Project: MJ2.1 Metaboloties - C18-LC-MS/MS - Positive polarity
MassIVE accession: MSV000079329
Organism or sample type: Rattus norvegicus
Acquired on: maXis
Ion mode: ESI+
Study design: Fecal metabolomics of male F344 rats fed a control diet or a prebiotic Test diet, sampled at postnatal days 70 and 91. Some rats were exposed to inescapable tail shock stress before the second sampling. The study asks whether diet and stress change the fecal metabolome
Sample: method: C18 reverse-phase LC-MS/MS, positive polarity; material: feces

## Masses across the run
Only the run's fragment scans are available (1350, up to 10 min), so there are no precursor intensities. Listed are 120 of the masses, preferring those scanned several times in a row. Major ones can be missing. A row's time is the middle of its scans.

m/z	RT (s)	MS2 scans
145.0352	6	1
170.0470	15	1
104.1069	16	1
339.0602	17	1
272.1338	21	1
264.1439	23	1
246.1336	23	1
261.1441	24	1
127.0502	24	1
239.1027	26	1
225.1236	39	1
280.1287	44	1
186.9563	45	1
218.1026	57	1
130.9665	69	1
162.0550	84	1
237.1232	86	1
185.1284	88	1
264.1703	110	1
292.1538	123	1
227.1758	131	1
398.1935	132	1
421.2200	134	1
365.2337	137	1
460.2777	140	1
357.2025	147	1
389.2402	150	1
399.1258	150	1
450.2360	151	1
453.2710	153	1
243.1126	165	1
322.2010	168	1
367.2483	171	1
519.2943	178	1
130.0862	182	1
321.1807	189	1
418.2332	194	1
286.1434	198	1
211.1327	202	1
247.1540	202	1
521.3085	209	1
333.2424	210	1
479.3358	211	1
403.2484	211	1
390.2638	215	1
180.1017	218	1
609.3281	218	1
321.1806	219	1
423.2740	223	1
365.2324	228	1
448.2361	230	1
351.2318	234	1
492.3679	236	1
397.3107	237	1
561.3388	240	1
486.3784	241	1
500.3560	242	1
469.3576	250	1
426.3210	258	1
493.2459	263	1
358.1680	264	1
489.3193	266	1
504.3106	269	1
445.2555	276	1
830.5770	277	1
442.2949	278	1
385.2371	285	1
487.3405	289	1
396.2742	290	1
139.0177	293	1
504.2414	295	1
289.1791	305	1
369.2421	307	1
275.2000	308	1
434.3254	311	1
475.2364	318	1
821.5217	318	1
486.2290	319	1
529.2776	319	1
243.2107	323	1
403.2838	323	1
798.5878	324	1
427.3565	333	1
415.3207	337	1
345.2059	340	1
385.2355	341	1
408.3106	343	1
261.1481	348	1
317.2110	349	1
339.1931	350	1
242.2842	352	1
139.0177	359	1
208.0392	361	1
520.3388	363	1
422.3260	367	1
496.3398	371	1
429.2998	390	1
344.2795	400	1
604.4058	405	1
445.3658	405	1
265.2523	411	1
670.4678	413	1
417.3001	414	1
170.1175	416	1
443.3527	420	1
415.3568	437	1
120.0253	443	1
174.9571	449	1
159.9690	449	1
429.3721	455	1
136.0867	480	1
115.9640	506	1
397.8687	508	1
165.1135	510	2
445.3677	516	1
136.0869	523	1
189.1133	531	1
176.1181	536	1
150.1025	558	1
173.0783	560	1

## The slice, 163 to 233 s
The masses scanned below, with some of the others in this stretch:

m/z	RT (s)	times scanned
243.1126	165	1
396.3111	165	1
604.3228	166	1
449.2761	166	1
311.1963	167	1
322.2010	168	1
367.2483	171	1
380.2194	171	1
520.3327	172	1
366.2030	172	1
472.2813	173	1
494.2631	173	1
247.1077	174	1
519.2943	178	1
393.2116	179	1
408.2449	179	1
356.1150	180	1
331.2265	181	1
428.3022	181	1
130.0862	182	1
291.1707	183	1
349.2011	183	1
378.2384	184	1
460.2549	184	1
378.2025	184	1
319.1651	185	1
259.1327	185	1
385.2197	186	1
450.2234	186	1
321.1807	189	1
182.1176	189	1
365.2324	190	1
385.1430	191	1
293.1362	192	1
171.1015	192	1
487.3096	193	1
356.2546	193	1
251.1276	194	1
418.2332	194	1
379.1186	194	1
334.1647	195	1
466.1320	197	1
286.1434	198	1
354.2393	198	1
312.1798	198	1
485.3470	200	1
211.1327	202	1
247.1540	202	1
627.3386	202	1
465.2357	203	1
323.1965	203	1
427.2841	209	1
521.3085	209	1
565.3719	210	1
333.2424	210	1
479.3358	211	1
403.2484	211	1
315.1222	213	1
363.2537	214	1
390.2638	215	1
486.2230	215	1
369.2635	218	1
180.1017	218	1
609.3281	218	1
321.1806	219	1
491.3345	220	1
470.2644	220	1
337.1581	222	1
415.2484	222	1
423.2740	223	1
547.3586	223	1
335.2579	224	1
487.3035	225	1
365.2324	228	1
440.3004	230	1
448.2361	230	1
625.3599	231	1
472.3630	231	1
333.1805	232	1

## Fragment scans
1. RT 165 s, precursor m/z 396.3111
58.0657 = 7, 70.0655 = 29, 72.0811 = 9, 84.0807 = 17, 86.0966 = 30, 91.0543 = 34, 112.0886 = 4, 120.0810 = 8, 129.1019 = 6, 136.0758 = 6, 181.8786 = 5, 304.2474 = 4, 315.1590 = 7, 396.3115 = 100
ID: Ranked ion formulas (unconfirmed): C23H42NO4+ 0.83. If C23H42NO4+: assigned ions: 304.2474 C16H34NO4+, 136.0758 C8H10NO+, 120.0810 C8H10N+, 91.0543 C7H7+, 86.0966 C5H12N+, 84.0807 C5H10N+, 72.0811 C4H10N+, 70.0655 C4H8N+, 58.0657 C3H8N+.

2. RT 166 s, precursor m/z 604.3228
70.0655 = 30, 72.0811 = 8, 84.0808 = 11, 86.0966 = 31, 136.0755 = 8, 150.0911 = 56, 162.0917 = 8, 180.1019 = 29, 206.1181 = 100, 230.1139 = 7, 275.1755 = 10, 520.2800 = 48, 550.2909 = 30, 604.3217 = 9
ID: Best ion formula, uncertain: C31H46N3O9+. Confidence 0.59.
Structure candidates for C31H45N3O9 [M+H]+, most likely first:
- O=C(CCc1ccc(O)cc1)NCCCN(CCCCNCC(=O)C(O)C(O)C(O)CO)C(=O)CCc1ccc(O)cc1 (in silico), p=14%
- none of these, p=86%
Peak assignments:
- 604.3217: C31H46N3O9+ precursor
- 550.2909: C31H40N3O6+ (loss of 3 H2O)
- 520.2800: C30H38N3O5+
- 275.1755: C16H23N2O2+
- 230.1139: C9H16N3O4+
- 206.1181: C12H16NO2+
- 180.1019: C10H14NO2+
- 162.0917: C10H12NO+
- 150.0911: C9H12NO+
- 136.0755: C8H10NO+
- 86.0966: C5H12N+
- 84.0808: C5H10N+
- 72.0811: C4H10N+
- 70.0655: C4H8N+

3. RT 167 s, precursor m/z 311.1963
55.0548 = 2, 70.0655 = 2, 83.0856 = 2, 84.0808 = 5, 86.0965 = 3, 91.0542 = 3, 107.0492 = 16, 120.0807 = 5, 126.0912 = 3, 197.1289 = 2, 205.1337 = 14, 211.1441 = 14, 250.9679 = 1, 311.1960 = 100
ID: Best ion formula, uncertain: C16H27N2O4+. Confidence 0.74.
Peak assignments:
- 311.1960: C16H27N2O4+ precursor
- 211.1441: C11H19N2O2+
- 205.1337: C12H17N2O+
- 197.1289: C10H17N2O2+
- 126.0912: C7H12NO+
- 120.0807: C8H10N+
- 107.0492: C7H7O+
- 91.0542: C7H7+
- 86.0965: C5H12N+
- 84.0808: C5H10N+
- 83.0856: C6H11+
- 70.0655: C4H8N+
- 55.0548: C4H7+

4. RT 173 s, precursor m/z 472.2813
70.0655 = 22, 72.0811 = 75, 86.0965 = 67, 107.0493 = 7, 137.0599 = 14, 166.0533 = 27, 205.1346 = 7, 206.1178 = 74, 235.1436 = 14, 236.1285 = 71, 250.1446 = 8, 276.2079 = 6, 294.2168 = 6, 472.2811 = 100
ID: Ranked ion formulas (unconfirmed): C26H38N3O5+ 0.43. Small ions: 107.0493 C7H7O+, 86.0965 C5H12N+, 72.0811 C4H10N+, 70.0655 C4H8N+. Possible markers: 86.0965 (leucine or isoleucine immonium), 70.0655 (proline immonium).

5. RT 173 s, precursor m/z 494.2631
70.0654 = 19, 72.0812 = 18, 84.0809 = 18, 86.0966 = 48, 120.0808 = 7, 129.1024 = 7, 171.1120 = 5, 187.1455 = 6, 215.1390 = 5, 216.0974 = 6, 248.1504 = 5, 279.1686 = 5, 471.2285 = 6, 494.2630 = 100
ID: Small ions: 129.1024 C6H13N2O+, 120.0808 C8H10N+, 86.0966 C5H12N+, 84.0809 C5H10N+, 72.0812 C4H10N+, 70.0654 C4H8N+. Possible markers: 120.0808 (phenylalanine immonium), 86.0966 (leucine or isoleucine immonium), 84.0809 (lysine or pipecolate immonium).

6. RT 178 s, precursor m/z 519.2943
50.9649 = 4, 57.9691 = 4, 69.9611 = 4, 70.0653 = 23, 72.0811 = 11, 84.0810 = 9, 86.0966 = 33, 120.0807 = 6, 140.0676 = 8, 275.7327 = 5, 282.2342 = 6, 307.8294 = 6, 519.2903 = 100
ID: Small ions: 120.0807 C8H10N+, 86.0966 C5H12N+, 84.0810 C5H10N+, 72.0811 C4H10N+, 70.0653 C4H8N+. Possible markers: 120.0807 (phenylalanine immonium), 86.0966 (leucine or isoleucine immonium), 84.0810 (lysine or pipecolate immonium).

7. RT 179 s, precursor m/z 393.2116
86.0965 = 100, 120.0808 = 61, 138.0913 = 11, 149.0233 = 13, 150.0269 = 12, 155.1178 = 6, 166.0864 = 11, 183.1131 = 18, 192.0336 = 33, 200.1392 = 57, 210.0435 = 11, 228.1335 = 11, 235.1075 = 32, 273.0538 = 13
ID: [M+H]+ of C19H28N4O5; a weak lead is Leu-Asn-Phe, CC(C)CC(N)C(=O)NC(CC(N)=O)C(=O)NC(Cc1ccccc1)C(=O)O or something close to it. Confidence 0.52. Likely class: Polypeptides.
Peak assignments:
- 235.1075: C12H15N2O3+
- 228.1335: C10H18N3O3+
- 200.1392: C9H18N3O2+
- 183.1131: C9H15N2O2+
- 166.0864: C9H12NO2+
- 155.1178: C8H15N2O+
- 149.0233: C8H5O3+
- 138.0913: C8H12NO+
- 120.0808: C8H10N+
- 86.0965: C5H12N+

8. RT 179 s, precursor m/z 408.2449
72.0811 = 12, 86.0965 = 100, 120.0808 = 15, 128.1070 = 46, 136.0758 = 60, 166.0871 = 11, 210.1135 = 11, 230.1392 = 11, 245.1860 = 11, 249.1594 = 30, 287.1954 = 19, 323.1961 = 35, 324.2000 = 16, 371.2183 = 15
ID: Small ions: 166.0871 C9H12NO2+, 136.0758 C8H10NO+, 128.1070 C7H14NO+, 120.0808 C8H10N+, 86.0965 C5H12N+, 72.0811 C4H10N+. Possible markers: 136.0758 (tyrosine immonium), 86.0965 (leucine or isoleucine immonium).

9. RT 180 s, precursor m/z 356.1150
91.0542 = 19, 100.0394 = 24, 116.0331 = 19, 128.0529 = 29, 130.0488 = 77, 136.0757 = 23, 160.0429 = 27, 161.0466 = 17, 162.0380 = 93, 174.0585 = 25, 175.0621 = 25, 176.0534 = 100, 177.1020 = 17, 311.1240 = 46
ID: Small ions: 100.0394 C4H6NO2+, 91.0542 C7H7+. Possible markers: 91.0542 (benzyl or tropylium).

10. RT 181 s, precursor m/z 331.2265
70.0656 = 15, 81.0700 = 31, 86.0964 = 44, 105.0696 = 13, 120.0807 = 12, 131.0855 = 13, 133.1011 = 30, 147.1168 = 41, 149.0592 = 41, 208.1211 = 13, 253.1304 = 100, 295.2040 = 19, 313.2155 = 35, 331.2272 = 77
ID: Mass differences fit H2O to 313.2155. Small ions: 147.1168 C11H15+, 133.1011 C10H13+, 131.0855 C10H11+, 120.0807 C8H10N+, 105.0696 C8H9+, 86.0964 C5H12N+, 81.0700 C6H9+, 70.0656 C4H8N+. Possible markers: 86.0964 (leucine or isoleucine immonium), 70.0656 (proline immonium).

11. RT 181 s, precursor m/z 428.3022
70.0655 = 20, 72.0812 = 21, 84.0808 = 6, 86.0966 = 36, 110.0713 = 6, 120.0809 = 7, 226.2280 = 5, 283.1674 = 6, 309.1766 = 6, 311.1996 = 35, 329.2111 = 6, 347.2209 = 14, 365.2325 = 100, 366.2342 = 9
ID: Best ion formula, uncertain: C23H42NO6+. Confidence 0.64.
Peak assignments:
- 365.2325: C21H33O5+
- 347.2209: C21H31O4+
- 329.2111: C21H29O3+
- 311.1996: C21H27O2+

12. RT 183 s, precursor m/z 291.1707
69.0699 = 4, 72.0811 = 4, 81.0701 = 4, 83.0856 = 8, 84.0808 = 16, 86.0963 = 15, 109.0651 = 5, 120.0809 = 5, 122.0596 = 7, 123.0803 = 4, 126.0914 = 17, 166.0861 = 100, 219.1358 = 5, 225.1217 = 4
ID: Best ion formula, uncertain: C16H23N2O3+. A better scan would help confirm this. Confidence 0.76.
Peak assignments:
- 166.0861: C9H12NO2+
- 126.0914: C7H12NO+
- 123.0803: C8H11O+
- 122.0596: C7H8NO+
- 120.0809: C8H10N+
- 109.0651: C7H9O+
- 86.0963: C5H12N+
- 84.0808: C5H10N+
- 83.0856: C6H11+
- 72.0811: C4H10N+

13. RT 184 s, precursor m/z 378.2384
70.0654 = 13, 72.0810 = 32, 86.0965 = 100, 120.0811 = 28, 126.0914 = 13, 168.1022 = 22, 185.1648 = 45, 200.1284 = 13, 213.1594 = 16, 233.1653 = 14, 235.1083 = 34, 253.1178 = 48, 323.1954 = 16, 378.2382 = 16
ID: [M+H]+ of C20H31N3O4; a weak lead is Leu-Val-Phe, CC(C)CC(N)C(=O)NC(C(=O)NC(Cc1ccccc1)C(=O)O)C(C)C or something close to it. Confidence 0.51.
Structure candidates for C20H31N3O4 [M+H]+, most likely first:
- Leu-Val-Phe, CC(C)CC(N)C(=O)NC(C(=O)NC(Cc1ccccc1)C(=O)O)C(C)C, p=24%
- Ile-Val-Phe, CCC(C)C(N)C(=O)NC(C(=O)NC(Cc1ccccc1)C(=O)O)C(C)C, p=6%
- Val-Ile-Phe, CCC(C)C(NC(=O)C(N)C(C)C)C(=O)NC(Cc1ccccc1)C(=O)O, p=5%
- none of these, p=65%
Peak assignments:
- 378.2382: C20H32N3O4+ precursor
- 323.1954: C17H27N2O4+ (loss of C3H5N)
- 253.1178: C12H17N2O4+
- 235.1083: C12H15N2O3+
- 233.1653: C14H21N2O+
- 213.1594: C11H21N2O2+
- 200.1284: C10H18NO3+
- 185.1648: C10H21N2O+
- 168.1022: C9H14NO2+
- 126.0914: C7H12NO+
- 120.0811: C8H10N+
- 86.0965: C5H12N+
- 72.0810: C4H10N+
- 70.0654: C4H8N+

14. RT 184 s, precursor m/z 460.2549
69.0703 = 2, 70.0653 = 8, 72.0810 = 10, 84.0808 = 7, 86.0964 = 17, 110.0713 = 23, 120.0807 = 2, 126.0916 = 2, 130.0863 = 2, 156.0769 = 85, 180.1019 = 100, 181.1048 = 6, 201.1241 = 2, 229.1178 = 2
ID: Ranked ion formulas (unconfirmed): C23H34N5O5+ 0.17. Small ions: 110.0713 C5H8N3+, 86.0964 C5H12N+, 84.0808 C5H10N+, 72.0810 C4H10N+, 70.0653 C4H8N+. Possible markers: 110.0713 (histidine immonium), 86.0964 (leucine or isoleucine immonium).

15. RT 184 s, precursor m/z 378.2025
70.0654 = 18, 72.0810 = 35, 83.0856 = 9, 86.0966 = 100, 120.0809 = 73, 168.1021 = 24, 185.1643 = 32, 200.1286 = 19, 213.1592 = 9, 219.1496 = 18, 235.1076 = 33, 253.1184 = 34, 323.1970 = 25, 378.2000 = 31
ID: Ranked ion formulas (unconfirmed): C19H28N3O5+ 0.53. If right, neutral C19H27N3O5, [M+H]+. If C19H28N3O5+: fragments: 323.1970 C17H27N2O4+, 253.1184 C12H17N2O4+, 235.1076 C12H15N2O3+, 219.1496 C13H19N2O+, 213.1592 C11H21N2O2+, 200.1286 C10H18NO3+, 185.1643 C10H21N2O+, 168.1021 C9H14NO2+, 120.0809 C8H10N+, 86.0966 C5H12N+, 83.0856 C6H11+, 72.0810 C4H10N+, 70.0654 C4H8N+.

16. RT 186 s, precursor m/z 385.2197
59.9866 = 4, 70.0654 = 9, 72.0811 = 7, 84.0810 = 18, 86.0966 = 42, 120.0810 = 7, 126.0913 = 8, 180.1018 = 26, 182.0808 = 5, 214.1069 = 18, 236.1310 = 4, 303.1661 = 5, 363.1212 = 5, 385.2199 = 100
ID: Small ions: 120.0810 C8H10N+, 86.0966 C5H12N+, 84.0810 C5H10N+, 72.0811 C4H10N+, 70.0654 C4H8N+. Possible markers: 120.0810 (phenylalanine immonium), 86.0966 (leucine or isoleucine immonium), 84.0810 (lysine or pipecolate immonium).

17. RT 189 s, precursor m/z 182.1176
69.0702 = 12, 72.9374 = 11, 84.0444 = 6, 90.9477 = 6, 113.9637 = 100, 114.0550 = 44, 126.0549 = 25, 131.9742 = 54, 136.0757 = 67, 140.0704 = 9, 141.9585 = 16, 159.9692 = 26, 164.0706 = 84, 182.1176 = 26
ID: The ion is C10H16NO2+. May be an in-source fragment. Much of the strong signal is not assigned to this ion.

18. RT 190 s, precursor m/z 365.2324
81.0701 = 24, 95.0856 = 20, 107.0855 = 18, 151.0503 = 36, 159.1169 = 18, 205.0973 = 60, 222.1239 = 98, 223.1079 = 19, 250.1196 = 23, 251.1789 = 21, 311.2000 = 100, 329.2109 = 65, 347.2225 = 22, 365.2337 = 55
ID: Mass differences fit H2O to 347.2225, 2 H2O to 329.2109, 3 H2O to 311.2000. Small ions: 159.1169 C12H15+, 107.0855 C8H11+, 95.0856 C7H11+, 81.0701 C6H9+.

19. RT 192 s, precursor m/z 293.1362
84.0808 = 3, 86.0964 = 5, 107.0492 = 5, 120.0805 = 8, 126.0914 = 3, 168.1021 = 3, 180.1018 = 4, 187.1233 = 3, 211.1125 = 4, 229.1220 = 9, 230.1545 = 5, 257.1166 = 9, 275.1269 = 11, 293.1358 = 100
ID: Mass differences fit H2O to 275.1269. Small ions: 126.0914 C7H12NO+, 120.0805 C8H10N+, 107.0492 C7H7O+, 86.0964 C5H12N+, 84.0808 C5H10N+. Possible markers: 120.0805 (phenylalanine immonium), 86.0964 (leucine or isoleucine immonium), 84.0808 (lysine or pipecolate immonium).

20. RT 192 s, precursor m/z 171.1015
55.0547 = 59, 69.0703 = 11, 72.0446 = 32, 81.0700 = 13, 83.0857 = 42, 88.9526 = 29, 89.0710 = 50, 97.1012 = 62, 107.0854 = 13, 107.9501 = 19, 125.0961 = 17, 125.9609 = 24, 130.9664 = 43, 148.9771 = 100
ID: The ion is C9H15O3+. A better scan would help confirm this. Much of the strong signal is not assigned to this ion.

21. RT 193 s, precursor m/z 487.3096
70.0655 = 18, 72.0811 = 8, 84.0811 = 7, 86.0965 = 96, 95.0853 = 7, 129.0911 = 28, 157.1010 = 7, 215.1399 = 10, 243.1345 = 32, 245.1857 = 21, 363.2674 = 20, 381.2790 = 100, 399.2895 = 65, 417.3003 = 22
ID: Small ions: 157.1010 C12H13+, 129.0911 C7H13O2+, 95.0853 C7H11+, 86.0965 C5H12N+, 84.0811 C5H10N+, 72.0811 C4H10N+, 70.0655 C4H8N+. Possible markers: 86.0965 (leucine or isoleucine immonium), 70.0655 (proline immonium).

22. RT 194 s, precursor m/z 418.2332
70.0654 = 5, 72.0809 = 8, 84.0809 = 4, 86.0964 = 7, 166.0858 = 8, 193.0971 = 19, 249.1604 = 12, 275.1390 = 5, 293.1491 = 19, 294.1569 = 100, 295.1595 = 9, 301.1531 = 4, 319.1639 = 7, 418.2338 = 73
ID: Ranked ion formulas (unconfirmed): C22H32N3O5+ 0.24. Small ions: 86.0964 C5H12N+, 72.0809 C4H10N+.

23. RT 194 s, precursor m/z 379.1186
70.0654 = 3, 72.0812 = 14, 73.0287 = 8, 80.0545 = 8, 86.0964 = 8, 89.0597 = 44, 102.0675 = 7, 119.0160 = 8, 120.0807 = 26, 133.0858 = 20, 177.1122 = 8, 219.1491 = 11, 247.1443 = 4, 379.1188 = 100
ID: Small ions: 120.0807 C8H10N+, 89.0597 C4H9O2+, 86.0964 C5H12N+, 73.0287 C3H5O2+, 72.0812 C4H10N+, 70.0654 C4H8N+. Possible markers: 120.0807 (phenylalanine immonium), 89.0597 (polyethylene glycol unit), 86.0964 (leucine or isoleucine immonium).

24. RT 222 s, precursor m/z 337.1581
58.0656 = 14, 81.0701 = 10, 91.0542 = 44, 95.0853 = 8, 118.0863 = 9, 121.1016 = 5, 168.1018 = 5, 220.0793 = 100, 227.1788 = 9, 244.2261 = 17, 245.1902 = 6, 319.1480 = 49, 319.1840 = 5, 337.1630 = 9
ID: C17H25N2O3S+; most likely C17H24N2O3S as [M+H]+. No structure assigned. A better scan would help confirm this. Confidence 0.71.
Peak assignments:
- 319.1480: C17H23N2O2S+ (loss of H2O)
- 245.1902: C17H25O+ (loss of N2O2S)
- 220.0793: C12H14NOS+
- 168.1018: C9H14NO2+
- 121.1016: C9H13+
- 118.0863: C5H12NO2+
- 95.0853: C7H11+
- 91.0542: C7H7+
- 81.0701: C6H9+
- 58.0656: C3H8N+

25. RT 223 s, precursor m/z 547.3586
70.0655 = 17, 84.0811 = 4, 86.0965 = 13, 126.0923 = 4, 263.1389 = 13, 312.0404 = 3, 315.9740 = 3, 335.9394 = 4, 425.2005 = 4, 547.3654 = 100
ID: Ranked ion formulas (unconfirmed): C27H51N2O9+ 0.17. Small ions: 86.0965 C5H12N+, 84.0811 C5H10N+, 70.0655 C4H8N+. Possible markers: 86.0965 (leucine or isoleucine immonium), 84.0811 (lysine or pipecolate immonium), 70.0655 (proline immonium).

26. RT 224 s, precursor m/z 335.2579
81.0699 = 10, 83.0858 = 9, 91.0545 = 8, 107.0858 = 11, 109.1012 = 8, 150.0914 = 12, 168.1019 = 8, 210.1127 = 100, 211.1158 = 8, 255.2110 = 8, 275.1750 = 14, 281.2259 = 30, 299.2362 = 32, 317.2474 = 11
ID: The ion is C21H35O3+. Much of the strong signal is not assigned to this ion.

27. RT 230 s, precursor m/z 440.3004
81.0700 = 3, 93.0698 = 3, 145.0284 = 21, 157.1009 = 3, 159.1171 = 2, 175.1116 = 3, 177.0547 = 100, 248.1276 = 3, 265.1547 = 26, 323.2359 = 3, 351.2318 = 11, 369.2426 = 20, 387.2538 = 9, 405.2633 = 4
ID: C24H42NO6+; most likely C24H38O6 as [M+NH4]+. No structure assigned. A better scan would help confirm this. Confidence 0.74.
Peak assignments:
- 405.2633: C24H37O5+ (loss of H2O + NH3)
- 387.2538: C24H35O4+ (loss of 2 H2O + NH3)
- 369.2426: C24H33O3+
- 351.2318: C24H31O2+
- 177.0547: C10H9O3+
- 145.0284: C9H5O2+

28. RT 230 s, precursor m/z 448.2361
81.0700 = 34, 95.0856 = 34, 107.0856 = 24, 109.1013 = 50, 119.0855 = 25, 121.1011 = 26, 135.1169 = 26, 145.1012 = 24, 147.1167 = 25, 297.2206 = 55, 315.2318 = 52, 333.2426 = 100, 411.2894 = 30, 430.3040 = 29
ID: C21H38NO7S+; most likely C21H34O7S as [M+NH4]+. No structure assigned. Confidence 0.91. Likely class: Steroids and steroid derivatives.
Structure candidates for C21H34O7S [M+NH4]+, most likely first:
- ptilosteroid C, C=CC1CC(O)C2C3CCC4C(O)C(O)C(OS(=O)(=O)O)CC4(C)C3CCC12C, p=13%
- none of these, p=87%
Peak assignments:
- 147.1167: C11H15+
- 145.1012: C11H13+
- 135.1169: C10H15+
- 121.1011: C9H13+
- 119.0855: C9H11+
- 109.1013: C8H13+
- 107.0856: C8H11+
- 95.0856: C7H11+
- 81.0700: C6H9+

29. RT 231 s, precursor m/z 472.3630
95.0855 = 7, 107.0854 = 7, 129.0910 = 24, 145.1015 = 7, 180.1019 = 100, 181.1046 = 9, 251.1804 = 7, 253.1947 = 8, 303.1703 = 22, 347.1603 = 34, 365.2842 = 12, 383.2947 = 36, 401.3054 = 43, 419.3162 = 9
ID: Best ion formula, uncertain: C26H50NO6+. Confidence 0.52.
Peak assignments:
- 419.3162: C26H43O4+ (loss of 2 H2O + NH3)
- 401.3054: C26H41O3+
- 383.2947: C26H39O2+
- 253.1947: C19H25+
- 251.1804: C19H23+
- 180.1019: C10H14NO2+
- 145.1015: C11H13+
- 129.0910: C7H13O2+
- 107.0854: C8H11+
- 95.0855: C7H11+

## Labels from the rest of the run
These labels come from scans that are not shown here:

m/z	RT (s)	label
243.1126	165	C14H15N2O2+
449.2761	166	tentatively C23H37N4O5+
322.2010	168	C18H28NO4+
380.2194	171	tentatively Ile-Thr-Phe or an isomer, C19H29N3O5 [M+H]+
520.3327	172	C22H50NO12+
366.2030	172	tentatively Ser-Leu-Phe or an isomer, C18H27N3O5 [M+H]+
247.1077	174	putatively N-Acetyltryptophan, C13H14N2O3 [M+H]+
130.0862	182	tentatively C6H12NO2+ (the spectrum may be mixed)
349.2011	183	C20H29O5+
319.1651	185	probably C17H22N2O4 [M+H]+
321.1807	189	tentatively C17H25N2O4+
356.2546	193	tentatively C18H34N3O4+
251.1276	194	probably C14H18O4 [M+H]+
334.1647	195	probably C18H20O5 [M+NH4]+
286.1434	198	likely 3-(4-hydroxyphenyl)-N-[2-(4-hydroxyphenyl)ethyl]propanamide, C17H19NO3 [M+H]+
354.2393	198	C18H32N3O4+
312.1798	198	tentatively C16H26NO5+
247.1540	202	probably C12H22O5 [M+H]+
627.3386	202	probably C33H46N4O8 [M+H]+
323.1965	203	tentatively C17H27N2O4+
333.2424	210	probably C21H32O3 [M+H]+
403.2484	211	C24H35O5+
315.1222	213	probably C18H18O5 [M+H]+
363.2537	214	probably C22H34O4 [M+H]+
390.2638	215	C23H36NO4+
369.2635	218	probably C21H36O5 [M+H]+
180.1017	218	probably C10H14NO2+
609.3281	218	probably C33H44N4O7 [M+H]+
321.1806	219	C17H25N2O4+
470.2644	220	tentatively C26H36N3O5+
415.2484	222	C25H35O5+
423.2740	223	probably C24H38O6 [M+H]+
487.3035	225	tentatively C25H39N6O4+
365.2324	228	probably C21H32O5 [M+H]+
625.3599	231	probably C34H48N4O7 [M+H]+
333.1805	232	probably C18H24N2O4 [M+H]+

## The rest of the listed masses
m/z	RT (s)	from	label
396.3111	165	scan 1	no label
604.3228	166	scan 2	tentatively C31H46N3O9+
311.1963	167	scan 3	tentatively C16H27N2O4+
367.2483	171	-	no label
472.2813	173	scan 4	no label
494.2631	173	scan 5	no label
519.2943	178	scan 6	no label
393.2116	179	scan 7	tentatively Leu-Asn-Phe or an isomer, C19H28N4O5 [M+H]+
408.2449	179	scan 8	no label
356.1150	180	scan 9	no label
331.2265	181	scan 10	no label
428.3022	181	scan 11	tentatively C23H42NO6+
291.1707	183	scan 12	tentatively C16H23N2O3+
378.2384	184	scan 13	tentatively Leu-Val-Phe or an isomer, C20H31N3O4 [M+H]+
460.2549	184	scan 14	no label
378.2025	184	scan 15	no label
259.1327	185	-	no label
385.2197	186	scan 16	no label
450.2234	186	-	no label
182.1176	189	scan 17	probably C10H16NO2+ (the spectrum may be mixed)
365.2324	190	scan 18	no label
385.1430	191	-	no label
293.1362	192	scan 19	no label
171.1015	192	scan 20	probably C9H15O3+ (the spectrum may be mixed)
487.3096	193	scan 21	no label
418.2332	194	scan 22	no label
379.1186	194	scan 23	no label
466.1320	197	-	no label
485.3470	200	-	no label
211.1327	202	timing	probably [M+H-2H2O]+ of the molecule that gives 247.1540 (C12H22O5)
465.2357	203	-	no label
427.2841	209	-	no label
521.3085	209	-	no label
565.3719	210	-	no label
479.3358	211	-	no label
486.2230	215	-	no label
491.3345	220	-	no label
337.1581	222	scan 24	probably C17H24N2O3S [M+H]+
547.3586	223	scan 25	no label
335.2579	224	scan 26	probably C21H35O3+ (the spectrum may be mixed)
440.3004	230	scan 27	probably C24H38O6 [M+NH4]+
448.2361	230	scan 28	probably C21H34O7S [M+NH4]+
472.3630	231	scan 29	tentatively C26H50NO6+

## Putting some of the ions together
- At 202 s, 2 masses probably come from one molecule, C12H22O5: 247.1540 [M+H]+ and 211.1327 [M+H-2H2O]+.